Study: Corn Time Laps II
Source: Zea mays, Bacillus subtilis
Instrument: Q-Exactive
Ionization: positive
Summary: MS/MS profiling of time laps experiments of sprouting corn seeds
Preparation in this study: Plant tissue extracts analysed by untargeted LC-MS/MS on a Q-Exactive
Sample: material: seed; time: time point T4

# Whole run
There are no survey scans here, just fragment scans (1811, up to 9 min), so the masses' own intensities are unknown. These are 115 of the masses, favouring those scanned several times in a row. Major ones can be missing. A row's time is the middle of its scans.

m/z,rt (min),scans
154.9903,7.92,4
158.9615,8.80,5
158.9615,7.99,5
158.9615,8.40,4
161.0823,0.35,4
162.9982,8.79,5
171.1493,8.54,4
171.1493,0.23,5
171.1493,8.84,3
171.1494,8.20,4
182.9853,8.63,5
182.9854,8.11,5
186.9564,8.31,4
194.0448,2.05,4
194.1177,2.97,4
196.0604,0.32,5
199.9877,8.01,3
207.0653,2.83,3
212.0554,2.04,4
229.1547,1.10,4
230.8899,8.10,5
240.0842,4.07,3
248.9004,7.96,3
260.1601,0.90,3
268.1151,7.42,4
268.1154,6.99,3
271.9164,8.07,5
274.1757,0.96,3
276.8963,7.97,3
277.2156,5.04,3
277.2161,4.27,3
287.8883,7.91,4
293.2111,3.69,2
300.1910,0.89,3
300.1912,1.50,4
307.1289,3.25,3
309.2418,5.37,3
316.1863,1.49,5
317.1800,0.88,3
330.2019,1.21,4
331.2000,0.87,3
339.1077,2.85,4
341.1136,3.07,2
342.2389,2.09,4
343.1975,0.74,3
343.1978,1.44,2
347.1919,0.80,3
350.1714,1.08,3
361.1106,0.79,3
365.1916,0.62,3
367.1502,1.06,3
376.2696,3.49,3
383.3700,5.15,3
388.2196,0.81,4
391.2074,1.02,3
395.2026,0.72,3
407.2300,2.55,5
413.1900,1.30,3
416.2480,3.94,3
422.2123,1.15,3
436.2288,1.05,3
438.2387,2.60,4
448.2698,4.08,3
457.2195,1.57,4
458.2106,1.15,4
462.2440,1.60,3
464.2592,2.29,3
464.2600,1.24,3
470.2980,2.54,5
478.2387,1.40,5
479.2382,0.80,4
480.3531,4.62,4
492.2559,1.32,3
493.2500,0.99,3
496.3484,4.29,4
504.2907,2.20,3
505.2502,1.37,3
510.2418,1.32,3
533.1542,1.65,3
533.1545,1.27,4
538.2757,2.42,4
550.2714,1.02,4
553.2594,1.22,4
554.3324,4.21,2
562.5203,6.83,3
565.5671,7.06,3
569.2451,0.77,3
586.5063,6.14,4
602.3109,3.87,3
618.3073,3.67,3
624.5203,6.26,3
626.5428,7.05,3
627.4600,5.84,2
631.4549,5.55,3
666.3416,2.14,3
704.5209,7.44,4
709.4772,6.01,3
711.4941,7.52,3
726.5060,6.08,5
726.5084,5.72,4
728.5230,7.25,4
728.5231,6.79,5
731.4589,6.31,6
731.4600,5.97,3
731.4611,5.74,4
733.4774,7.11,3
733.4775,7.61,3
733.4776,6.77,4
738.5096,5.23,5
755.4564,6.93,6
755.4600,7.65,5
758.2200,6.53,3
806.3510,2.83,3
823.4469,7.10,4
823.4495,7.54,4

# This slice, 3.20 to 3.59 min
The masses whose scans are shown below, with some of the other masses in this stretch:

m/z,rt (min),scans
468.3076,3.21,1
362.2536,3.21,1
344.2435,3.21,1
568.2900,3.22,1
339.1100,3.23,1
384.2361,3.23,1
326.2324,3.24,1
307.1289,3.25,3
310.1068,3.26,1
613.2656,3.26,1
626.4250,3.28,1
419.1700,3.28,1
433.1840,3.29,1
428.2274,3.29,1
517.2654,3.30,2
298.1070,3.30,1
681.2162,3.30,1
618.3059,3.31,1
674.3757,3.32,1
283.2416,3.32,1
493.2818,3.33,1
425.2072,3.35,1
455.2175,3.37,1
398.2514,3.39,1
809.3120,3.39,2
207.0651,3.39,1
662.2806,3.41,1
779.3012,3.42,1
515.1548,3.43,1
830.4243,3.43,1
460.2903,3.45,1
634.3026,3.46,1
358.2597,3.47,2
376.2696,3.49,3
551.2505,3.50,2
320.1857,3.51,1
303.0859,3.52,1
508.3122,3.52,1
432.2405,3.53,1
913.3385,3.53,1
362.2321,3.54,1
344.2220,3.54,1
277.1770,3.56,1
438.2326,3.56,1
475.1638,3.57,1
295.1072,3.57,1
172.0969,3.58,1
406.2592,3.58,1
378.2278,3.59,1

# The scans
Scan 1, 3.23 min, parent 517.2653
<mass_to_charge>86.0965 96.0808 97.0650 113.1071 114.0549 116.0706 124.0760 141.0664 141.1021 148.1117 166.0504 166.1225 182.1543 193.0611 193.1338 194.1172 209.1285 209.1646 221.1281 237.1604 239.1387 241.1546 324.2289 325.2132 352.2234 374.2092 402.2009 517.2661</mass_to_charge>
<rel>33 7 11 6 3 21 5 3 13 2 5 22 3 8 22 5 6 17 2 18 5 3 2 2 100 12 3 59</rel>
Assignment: Small ions: 116.0706 C5H10NO2+, 113.1071 C6H13N2+, 97.0650 C6H9O+, 96.0808 C6H10N+, 86.0965 C5H12N+. No confident formula. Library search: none.

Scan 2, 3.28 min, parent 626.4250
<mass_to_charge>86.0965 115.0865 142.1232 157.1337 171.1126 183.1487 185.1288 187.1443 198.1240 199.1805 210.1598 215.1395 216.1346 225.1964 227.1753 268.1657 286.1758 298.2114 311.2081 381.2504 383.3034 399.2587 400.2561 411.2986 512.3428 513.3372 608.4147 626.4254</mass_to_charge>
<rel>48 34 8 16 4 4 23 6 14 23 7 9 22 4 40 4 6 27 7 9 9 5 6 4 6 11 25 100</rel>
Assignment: Likely formula C30H55N7O7 ([M+H]+, ion C30H56N7O7+).
Annotated peaks:
m/z 86.0965 C5H12N+
m/z 115.0865 C5H11N2O+
m/z 142.1232 C8H16NO+
m/z 157.1337 C8H17N2O+
m/z 171.1126 C8H15N2O2+
m/z 183.1487 C10H19N2O+
m/z 185.1288 C9H17N2O2+
m/z 187.1443 C9H19N2O2+
m/z 198.1240 C9H16N3O2+
m/z 199.1805 C11H23N2O+
m/z 210.1598 C11H20N3O+
m/z 215.1395 C10H19N2O3+
m/z 216.1346 C9H18N3O3+
m/z 225.1964 C13H25N2O+
m/z 227.1753 C12H23N2O2+
m/z 268.1657 C13H22N3O3+
m/z 286.1758 C13H24N3O4+
m/z 381.2504 C19H33N4O4+
m/z 400.2561 C18H34N5O5+
m/z 512.3428 C25H46N5O6+
m/z 513.3372 C24H45N6O6+
m/z 608.4147 C30H54N7O6+ (H2O lost)
m/z 626.4254 C30H56N7O7+ precursor

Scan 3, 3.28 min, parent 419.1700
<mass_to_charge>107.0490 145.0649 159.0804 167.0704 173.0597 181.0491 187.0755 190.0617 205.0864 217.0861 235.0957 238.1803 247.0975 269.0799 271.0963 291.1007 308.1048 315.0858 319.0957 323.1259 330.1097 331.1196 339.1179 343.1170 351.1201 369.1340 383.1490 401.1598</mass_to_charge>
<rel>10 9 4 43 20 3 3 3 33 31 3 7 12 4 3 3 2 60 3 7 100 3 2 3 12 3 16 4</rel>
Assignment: Tentatively syringaresinol, COc1cc(C2OCC3C(c4cc(OC)c(O)c(OC)c4)OCC23)cc(OC)c1O (C22H26O8, [M+H]+).
Structure candidates for C22H26O8 [M+H]+, most likely first:
syringaresinol, COc1cc(C2OCC3C(c4cc(OC)c(O)c(OC)c4)OCC23)cc(OC)c1O, p=66%
something else, p=34%
Annotated peaks:
m/z 107.0490 C7H7O+
m/z 145.0649 C10H9O+
m/z 159.0804 C11H11O+
m/z 167.0704 C9H11O3+
m/z 173.0597 C11H9O2+
m/z 205.0864 C12H13O3+
m/z 217.0861 C13H13O3+
m/z 247.0975 C14H15O4+
m/z 315.0858 C17H15O6+
m/z 330.1097 C18H18O6+•
m/z 383.1490 C22H23O6+ (2 H2O lost)

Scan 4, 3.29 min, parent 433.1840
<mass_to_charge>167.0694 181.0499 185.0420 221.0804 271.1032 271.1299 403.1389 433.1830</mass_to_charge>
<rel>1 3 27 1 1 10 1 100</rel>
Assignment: Ion formula probably C21H30NaO8+.
Annotated peaks:
m/z 181.0499 C9H9O4+
m/z 185.0420 C6H10NaO5+
m/z 271.1299 C15H20NaO3+
m/z 433.1830 C21H30NaO8+ precursor

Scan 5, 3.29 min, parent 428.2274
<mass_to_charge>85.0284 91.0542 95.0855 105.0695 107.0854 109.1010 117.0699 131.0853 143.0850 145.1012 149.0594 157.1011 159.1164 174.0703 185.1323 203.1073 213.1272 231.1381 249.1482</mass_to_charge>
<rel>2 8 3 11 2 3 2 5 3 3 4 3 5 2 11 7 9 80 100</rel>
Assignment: Level 3: related to the [M+NH4]+ ion of Benzenepentanoic acid, beta-(hexopyranosyloxy)-, O=C(O)CC(CCc1ccccc1)OC1OC(CO)C(O)C(O)C1O, with +C4H6 (+54.0470 Da). Formula C21H30O8, [M+NH4]+. The scaffold is a hypothesis.
Annotated peaks:
m/z 85.0284 C4H5O2+
m/z 91.0542 C7H7+
m/z 117.0699 C9H9+
m/z 131.0853 C10H11+
m/z 145.1012 C11H13+
m/z 185.1323 C14H17+
m/z 213.1272 C15H17O+
m/z 231.1381 C15H19O2+
m/z 249.1482 C15H21O3+

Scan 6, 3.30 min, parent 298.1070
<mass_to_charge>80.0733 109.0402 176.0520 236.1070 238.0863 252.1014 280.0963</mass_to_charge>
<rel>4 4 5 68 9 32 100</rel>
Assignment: Ion formula probably C17H16NO4+.
Annotated peaks:
m/z 236.1070 C16H14NO+ (CH2O3 lost)
m/z 238.0863 C15H12NO2+ (C2H4O2 lost)
m/z 252.1014 C16H14NO2+ (CH2O2 lost)
m/z 280.0963 C17H14NO3+ (H2O lost)

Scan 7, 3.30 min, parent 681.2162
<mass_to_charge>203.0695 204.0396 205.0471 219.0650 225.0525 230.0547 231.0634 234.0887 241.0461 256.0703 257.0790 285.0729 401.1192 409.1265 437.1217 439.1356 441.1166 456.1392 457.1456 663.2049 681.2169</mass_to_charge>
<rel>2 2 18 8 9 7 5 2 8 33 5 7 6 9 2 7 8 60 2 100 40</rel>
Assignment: Likely formula C33H38O14 ([M+Na]+, ion C33H38NaO14+).
Annotated peaks:
m/z 205.0471 C9H10NaO4+
m/z 219.0650 C12H11O4+
m/z 225.0525 C12H10NaO3+
m/z 231.0634 C11H12NaO4+
m/z 241.0461 C12H10NaO4+
m/z 256.0703 C13H13NaO4+•
m/z 257.0790 C13H14NaO4+
m/z 285.0729 C14H14NaO5+
m/z 401.1192 C19H22NaO8+
m/z 439.1356 C22H24NaO8+
m/z 663.2049 C33H36NaO13+ (H2O lost)
m/z 681.2169 C33H38NaO14+ precursor

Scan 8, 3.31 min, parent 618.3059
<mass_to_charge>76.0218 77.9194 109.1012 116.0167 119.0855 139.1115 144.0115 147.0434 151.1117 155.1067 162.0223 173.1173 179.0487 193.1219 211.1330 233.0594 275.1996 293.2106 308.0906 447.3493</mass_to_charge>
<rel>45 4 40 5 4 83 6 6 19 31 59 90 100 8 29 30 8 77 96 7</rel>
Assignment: Likely formula C28H47N3O10S ([M+H]+, ion C28H48N3O10S+).
Annotated peaks:
m/z 76.0218 C2H6NS+
m/z 109.1012 C8H13+
m/z 116.0167 C4H6NOS+
m/z 139.1115 C9H15O+
m/z 144.0115 C5H6NO2S+
m/z 147.0434 C9H7O2+
m/z 151.1117 C10H15O+
m/z 155.1067 C9H15O2+
m/z 162.0223 C5H8NO3S+
m/z 173.1173 C9H17O3+
m/z 193.1219 C12H17O2+
m/z 211.1330 C12H19O3+
m/z 293.2106 C18H29O3+

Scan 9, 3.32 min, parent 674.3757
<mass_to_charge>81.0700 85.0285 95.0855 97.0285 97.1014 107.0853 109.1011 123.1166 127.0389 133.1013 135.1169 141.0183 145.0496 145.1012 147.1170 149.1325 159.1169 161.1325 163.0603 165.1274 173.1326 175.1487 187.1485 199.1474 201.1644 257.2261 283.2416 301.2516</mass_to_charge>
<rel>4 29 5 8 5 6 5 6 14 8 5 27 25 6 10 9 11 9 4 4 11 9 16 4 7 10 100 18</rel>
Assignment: Likely formula C33H52O13 ([M+NH4]+, ion C33H56NO13+). Class: Steroids and steroid derivatives.
Annotated peaks:
m/z 81.0700 C6H9+
m/z 85.0285 C4H5O2+
m/z 95.0855 C7H11+
m/z 97.0285 C5H5O2+
m/z 97.1014 C7H13+
m/z 107.0853 C8H11+
m/z 109.1011 C8H13+
m/z 123.1166 C9H15+
m/z 127.0389 C6H7O3+
m/z 133.1013 C10H13+
m/z 135.1169 C10H15+
m/z 141.0183 C6H5O4+
m/z 145.0496 C6H9O4+
m/z 145.1012 C11H13+
m/z 147.1170 C11H15+
m/z 149.1325 C11H17+
m/z 159.1169 C12H15+
m/z 161.1325 C12H17+
m/z 163.0603 C6H11O5+
m/z 165.1274 C11H17O+
m/z 173.1326 C13H17+
m/z 175.1487 C13H19+
m/z 187.1485 C14H19+
m/z 201.1644 C15H21+
m/z 257.2261 C19H29+
m/z 283.2416 C21H31+
m/z 301.2516 C21H33O+

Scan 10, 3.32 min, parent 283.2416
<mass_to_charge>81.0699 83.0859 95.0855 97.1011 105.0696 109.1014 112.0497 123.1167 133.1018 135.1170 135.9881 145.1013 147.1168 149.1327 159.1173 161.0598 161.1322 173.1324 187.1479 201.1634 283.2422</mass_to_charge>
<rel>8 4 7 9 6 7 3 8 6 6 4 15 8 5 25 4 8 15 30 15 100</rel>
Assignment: Ion formula C21H31+; adduct and structure open.
Annotated peaks:
m/z 81.0699 C6H9+
m/z 83.0859 C6H11+
m/z 95.0855 C7H11+
m/z 97.1011 C7H13+
m/z 105.0696 C8H9+
m/z 109.1014 C8H13+
m/z 123.1167 C9H15+
m/z 133.1018 C10H13+
m/z 135.1170 C10H15+
m/z 145.1013 C11H13+
m/z 147.1168 C11H15+
m/z 149.1327 C11H17+
m/z 159.1173 C12H15+
m/z 161.1322 C12H17+
m/z 173.1324 C13H17+
m/z 187.1479 C14H19+ (C7H12 lost)
m/z 201.1634 C15H21+ (C6H10 lost)
m/z 283.2422 C21H31+ precursor

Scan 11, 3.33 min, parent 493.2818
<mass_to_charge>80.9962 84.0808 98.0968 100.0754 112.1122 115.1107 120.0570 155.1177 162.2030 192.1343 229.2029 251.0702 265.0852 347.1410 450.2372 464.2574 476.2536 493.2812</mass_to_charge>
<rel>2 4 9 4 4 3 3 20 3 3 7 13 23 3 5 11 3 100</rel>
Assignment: Tentatively O=C1C2c3cc(ccc3OC2c2ccc(O)cc2)C2CC(O)=NCCCN1CCCCNCCCN2 or a related isomer (C28H36N4O4, [M+H]+).
Structure candidates for C28H36N4O4 [M+H]+, most likely first:
O=C1C2c3cc(ccc3OC2c2ccc(O)cc2)C2CC(O)=NCCCN1CCCCNCCCN2, p=35%
O=C1CC2NCCCNCCCCN(CCCN1)C(=O)C=Cc1ccc(O)c(c1)Oc1ccc2cc1, p=12%
O=C1CC2NCCCNCCCCN(CCCN1)C(=O)C1c3c(cccc32)OC1c1ccc(O)cc1, p=11%
O=C1CC2NCCCCNCCCN(CCCN1)C(=O)C1c3cc2ccc3OC1c1ccc(O)cc1, p=6%
something else, p=36%
Annotated peaks:
m/z 80.9962 C4HO2+
m/z 84.0808 C5H10N+
m/z 98.0968 C6H12N+
m/z 100.0754 C5H10NO+
m/z 112.1122 C7H14N+
m/z 120.0570 C8H8O+•
m/z 155.1177 C8H15N2O+
m/z 192.1343 C7H18N3O3+
m/z 229.2029 C11H25N4O+
m/z 251.0702 C16H11O3+
m/z 265.0852 C17H13O3+
m/z 347.1410 C21H19N2O3+
m/z 450.2372 C26H32N3O4+ (C2H5N lost)
m/z 476.2536 C28H34N3O4+ (NH3 lost)
m/z 493.2812 C28H37N4O4+ precursor

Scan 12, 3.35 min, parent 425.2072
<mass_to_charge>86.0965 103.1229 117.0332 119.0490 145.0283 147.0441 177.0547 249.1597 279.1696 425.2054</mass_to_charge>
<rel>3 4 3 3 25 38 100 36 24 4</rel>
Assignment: Likely formula C24H28N2O5 ([M+H]+, ion C24H29N2O5+). Class: Cinnamic acids and derivatives.
Structure candidates for C24H28N2O5 [M+H]+, most likely first:
COc1cc(C=CC(=O)NCCCCCNC(=O)C=Cc2ccc(O)cc2)ccc1O (in silico), p=22%
something else, p=78%
Annotated peaks:
m/z 145.0283 C9H5O2+
m/z 147.0441 C9H7O2+
m/z 177.0547 C10H9O3+
m/z 249.1597 C14H21N2O2+
m/z 279.1696 C15H23N2O3+
m/z 425.2054 C24H29N2O5+ precursor

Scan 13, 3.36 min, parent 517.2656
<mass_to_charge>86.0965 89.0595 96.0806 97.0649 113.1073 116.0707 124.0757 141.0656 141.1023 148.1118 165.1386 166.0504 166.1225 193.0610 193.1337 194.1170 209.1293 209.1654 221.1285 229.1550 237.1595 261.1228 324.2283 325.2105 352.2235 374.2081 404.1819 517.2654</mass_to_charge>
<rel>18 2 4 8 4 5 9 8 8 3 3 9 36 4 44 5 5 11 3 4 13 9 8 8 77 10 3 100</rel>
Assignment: Small ions: 141.0656 C6H9N2O2+, 116.0707 C5H10NO2+, 96.0806 C6H10N+, 86.0965 C5H12N+. No confident formula. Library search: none.

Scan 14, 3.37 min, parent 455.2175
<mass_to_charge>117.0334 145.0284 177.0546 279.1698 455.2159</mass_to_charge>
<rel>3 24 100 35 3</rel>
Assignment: Likely formula C25H30N2O6 ([M+H]+, ion C25H31N2O6+). Class: Cinnamic acids and derivatives.
Structure candidates for C25H30N2O6 [M+H]+, most likely first:
COc1cc(C=CC(=O)NCCCCCNC(=O)C=Cc2ccc(O)c(OC)c2)ccc1O (in silico), p=21%
something else, p=79%
Annotated peaks:
m/z 145.0284 C9H5O2+
m/z 177.0546 C10H9O3+
m/z 279.1698 C15H23N2O3+
m/z 455.2159 C25H31N2O6+ precursor

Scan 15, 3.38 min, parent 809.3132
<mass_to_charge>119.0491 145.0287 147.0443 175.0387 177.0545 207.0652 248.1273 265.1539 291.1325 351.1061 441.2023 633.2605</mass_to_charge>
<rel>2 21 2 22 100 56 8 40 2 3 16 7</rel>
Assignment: Ion formula probably C41H49N2O15+.
Annotated peaks:
m/z 145.0287 C9H5O2+
m/z 175.0387 C10H7O3+
m/z 177.0545 C10H9O3+
m/z 207.0652 C11H11O4+
m/z 248.1273 C14H18NO3+
m/z 265.1539 C14H21N2O3+
m/z 441.2023 C24H29N2O6+
m/z 633.2605 C38H37N2O7+

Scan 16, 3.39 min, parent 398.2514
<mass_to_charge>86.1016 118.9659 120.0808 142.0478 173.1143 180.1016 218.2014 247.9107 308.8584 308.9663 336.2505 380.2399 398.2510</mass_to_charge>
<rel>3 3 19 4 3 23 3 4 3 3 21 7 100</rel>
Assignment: Ion formula probably C19H37NNaO6+.
Annotated peaks:
m/z 120.0808 C8H10N+
m/z 142.0478 C4H9NNaO3+
m/z 180.1016 C10H14NO2+
m/z 336.2505 C18H35NNaO3+ (CH2O3 lost)
m/z 380.2399 C19H35NNaO5+ (H2O lost)
m/z 398.2510 C19H37NNaO6+ precursor

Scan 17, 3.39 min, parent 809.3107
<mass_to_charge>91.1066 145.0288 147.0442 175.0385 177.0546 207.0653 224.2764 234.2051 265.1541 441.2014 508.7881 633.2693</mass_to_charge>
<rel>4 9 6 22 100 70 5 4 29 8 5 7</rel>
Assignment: Ion formula probably C41H49N2O15+.
Annotated peaks:
m/z 145.0288 C9H5O2+
m/z 147.0442 C9H7O2+
m/z 175.0385 C10H7O3+
m/z 177.0546 C10H9O3+
m/z 207.0653 C11H11O4+
m/z 234.2051 C12H28NO3+
m/z 265.1541 C14H21N2O3+
m/z 441.2014 C24H29N2O6+

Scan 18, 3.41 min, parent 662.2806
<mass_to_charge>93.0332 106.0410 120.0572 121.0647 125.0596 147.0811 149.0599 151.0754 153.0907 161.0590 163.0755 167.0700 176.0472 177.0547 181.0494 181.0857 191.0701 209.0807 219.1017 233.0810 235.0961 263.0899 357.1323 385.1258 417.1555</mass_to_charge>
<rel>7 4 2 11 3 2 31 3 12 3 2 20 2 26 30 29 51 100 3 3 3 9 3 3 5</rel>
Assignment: Likely formula C33H40O13 ([M+NH4]+, ion C33H44NO13+).
Annotated peaks:
m/z 93.0332 C6H5O+
m/z 121.0647 C8H9O+
m/z 149.0599 C9H9O2+
m/z 153.0907 C9H13O2+
m/z 167.0700 C9H11O3+
m/z 177.0547 C10H9O3+
m/z 181.0494 C9H9O4+
m/z 181.0857 C10H13O3+
m/z 191.0701 C11H11O3+
m/z 209.0807 C11H13O4+
m/z 263.0899 C14H15O5+
m/z 417.1555 C22H25O8+

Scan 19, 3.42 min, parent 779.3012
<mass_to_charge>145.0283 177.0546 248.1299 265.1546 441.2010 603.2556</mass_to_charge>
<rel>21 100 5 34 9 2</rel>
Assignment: Likely formula C40H46N2O14 ([M+H]+, ion C40H47N2O14+).
Annotated peaks:
m/z 145.0283 C9H5O2+
m/z 177.0546 C10H9O3+
m/z 265.1546 C14H21N2O3+
m/z 441.2010 C24H29N2O6+

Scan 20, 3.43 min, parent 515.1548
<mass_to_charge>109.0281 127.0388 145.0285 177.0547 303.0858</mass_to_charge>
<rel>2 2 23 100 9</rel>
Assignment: Likely formula C26H26O11 ([M+H]+, ion C26H27O11+).
Structure candidates for C26H28O12 [M+H-H2O]+, most likely first:
COc1cc(C=CC(=O)OC2C(O)C(O)C(O)C(OC(=O)C=Cc3ccc(O)c(OC)c3)C2O)ccc1O, p=9%
COc1cc(C=CC(=O)OC2C(O)C(O)C(OC(=O)C=Cc3ccc(O)c(OC)c3)C(O)C2O)ccc1O, p=6%
something else, p=85%
Annotated peaks:
m/z 145.0285 C9H5O2+
m/z 177.0547 C10H9O3+
m/z 303.0858 C16H15O6+

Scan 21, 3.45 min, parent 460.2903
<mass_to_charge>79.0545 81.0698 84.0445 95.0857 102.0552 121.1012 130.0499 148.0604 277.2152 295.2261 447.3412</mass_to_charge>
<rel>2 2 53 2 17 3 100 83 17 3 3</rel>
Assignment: Likely formula C23H41NO8 ([M+H]+, ion C23H42NO8+). Class: Carboxylic acids and derivatives.
Annotated peaks:
m/z 84.0445 C4H6NO+
m/z 102.0552 C4H8NO2+
m/z 130.0499 C5H8NO3+
m/z 148.0604 C5H10NO4+
m/z 277.2152 C18H29O2+

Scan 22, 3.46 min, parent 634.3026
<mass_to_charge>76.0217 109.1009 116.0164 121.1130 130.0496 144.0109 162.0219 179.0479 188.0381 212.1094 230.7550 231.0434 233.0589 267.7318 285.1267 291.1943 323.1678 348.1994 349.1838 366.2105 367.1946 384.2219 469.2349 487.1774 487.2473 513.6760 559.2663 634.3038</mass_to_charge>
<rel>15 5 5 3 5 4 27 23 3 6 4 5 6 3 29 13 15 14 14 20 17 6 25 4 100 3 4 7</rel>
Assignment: Likely formula C28H47N3O11S ([M+H]+, ion C28H48N3O11S+). Class: Carboxylic acids and derivatives.
Annotated peaks:
m/z 76.0217 C2H6NS+
m/z 109.1009 C8H13+
m/z 116.0164 C4H6NOS+
m/z 130.0496 C5H8NO3+
m/z 162.0219 C5H8NO3S+
m/z 212.1094 C11H18NOS+
m/z 323.1678 C18H27O3S+
m/z 348.1994 C20H30NO2S+
m/z 487.2473 C23H39N2O7S+
m/z 559.2663 C26H43N2O9S+ (C2H5NO2 lost)
m/z 634.3038 C28H48N3O11S+ precursor

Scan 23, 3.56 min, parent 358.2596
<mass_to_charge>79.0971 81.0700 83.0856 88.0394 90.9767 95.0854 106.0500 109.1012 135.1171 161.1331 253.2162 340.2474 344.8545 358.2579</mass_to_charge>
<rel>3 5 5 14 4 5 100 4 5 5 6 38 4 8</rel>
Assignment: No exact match. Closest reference: Ser-C15:0, CCCCCCCCCCCCCCC(=O)NC(CO)C(=O)O ([M+H]+ 330.2639), shifted by +27.9949 (+CO). Ion C19H36NO5+, neutral C19H35NO5. The formula is firmer than the structure.
Annotated peaks:
m/z 81.0700 C6H9+
m/z 83.0856 C6H11+
m/z 88.0394 C3H6NO2+
m/z 95.0854 C7H11+
m/z 106.0500 C3H8NO3+
m/z 109.1012 C8H13+
m/z 253.2162 C16H29O2+
m/z 340.2474 C19H34NO4+ (H2O lost)
m/z 358.2579 C19H36NO5+ precursor

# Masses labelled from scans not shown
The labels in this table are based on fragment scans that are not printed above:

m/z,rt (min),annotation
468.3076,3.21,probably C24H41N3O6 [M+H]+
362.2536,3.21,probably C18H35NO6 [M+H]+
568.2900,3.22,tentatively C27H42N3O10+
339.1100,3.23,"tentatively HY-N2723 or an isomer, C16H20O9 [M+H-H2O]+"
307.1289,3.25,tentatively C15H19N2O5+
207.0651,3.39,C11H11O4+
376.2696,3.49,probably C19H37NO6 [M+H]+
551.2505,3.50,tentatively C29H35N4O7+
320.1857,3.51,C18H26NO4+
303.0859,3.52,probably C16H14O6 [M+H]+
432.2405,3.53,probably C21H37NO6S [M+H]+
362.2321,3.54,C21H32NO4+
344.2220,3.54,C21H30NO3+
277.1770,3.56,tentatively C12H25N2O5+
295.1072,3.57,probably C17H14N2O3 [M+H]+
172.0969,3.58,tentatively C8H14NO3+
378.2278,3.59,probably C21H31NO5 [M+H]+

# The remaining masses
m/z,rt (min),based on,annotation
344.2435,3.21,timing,probably [M+H-H2O]+ of the molecule that gives 362.2536 (C18H35NO6)
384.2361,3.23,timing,probably [M+Na]+ of the molecule that gives 362.2536 (C18H35NO6)
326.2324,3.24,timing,probably [M+H-2H2O]+ of the molecule that gives 362.2536 (C18H35NO6)
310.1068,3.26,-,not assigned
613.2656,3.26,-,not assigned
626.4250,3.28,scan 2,probably C30H55N7O7 [M+H]+
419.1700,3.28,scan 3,"tentatively syringaresinol, C22H26O8 [M+H]+"
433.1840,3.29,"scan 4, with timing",probably [M+Na]+ of the molecule that gives 428.2274 (C21H30O8)
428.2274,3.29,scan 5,probably C21H30O8 [M+NH4]+
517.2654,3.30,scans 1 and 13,not assigned
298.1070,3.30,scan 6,tentatively C17H16NO4+
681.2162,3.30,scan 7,probably C33H38O14 [M+Na]+
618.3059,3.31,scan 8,probably C28H47N3O10S [M+H]+
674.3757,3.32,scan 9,probably C33H52O13 [M+NH4]+
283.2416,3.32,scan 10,C21H31+
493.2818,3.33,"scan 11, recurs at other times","tentatively O=C1C2c3cc(ccc3OC2c2ccc(O)cc2)C2CC(O)=NCCCN1CCCCNCCCN2 or an isomer, C28H36N4O4 [M+H]+ (perhaps background, or a peak's tail)"
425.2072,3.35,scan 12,probably C24H28N2O5 [M+H]+
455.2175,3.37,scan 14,probably C25H30N2O6 [M+H]+
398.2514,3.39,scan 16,tentatively C19H37NNaO6+
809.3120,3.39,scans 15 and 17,tentatively C41H49N2O15+
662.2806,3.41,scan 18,probably C33H40O13 [M+NH4]+
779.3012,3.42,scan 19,probably C40H46N2O14 [M+H]+
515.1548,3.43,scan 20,probably C26H26O11 [M+H]+
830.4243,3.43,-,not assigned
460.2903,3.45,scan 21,probably C23H41NO8 [M+H]+
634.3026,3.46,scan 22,probably C28H47N3O11S [M+H]+
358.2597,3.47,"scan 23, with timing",probably [M+H-H2O]+ of the molecule that gives 376.2696 (C19H37NO6)
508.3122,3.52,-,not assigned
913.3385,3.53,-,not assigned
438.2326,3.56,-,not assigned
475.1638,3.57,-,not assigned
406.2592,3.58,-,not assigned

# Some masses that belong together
- At 3.21 min, 4 masses probably come from one molecule, C18H35NO6: 362.2536 [M+H]+, 384.2361 [M+Na]+, 344.2435 [M+H-H2O]+ and 326.2324 [M+H-2H2O]+.
- At 3.29 min, 2 masses probably come from one molecule, C21H30O8: 428.2274 [M+NH4]+ and 433.1840 [M+Na]+.
- At 3.49 min, 2 masses probably come from one molecule, C19H37NO6: 376.2696 [M+H]+ and 358.2597 [M+H-H2O]+.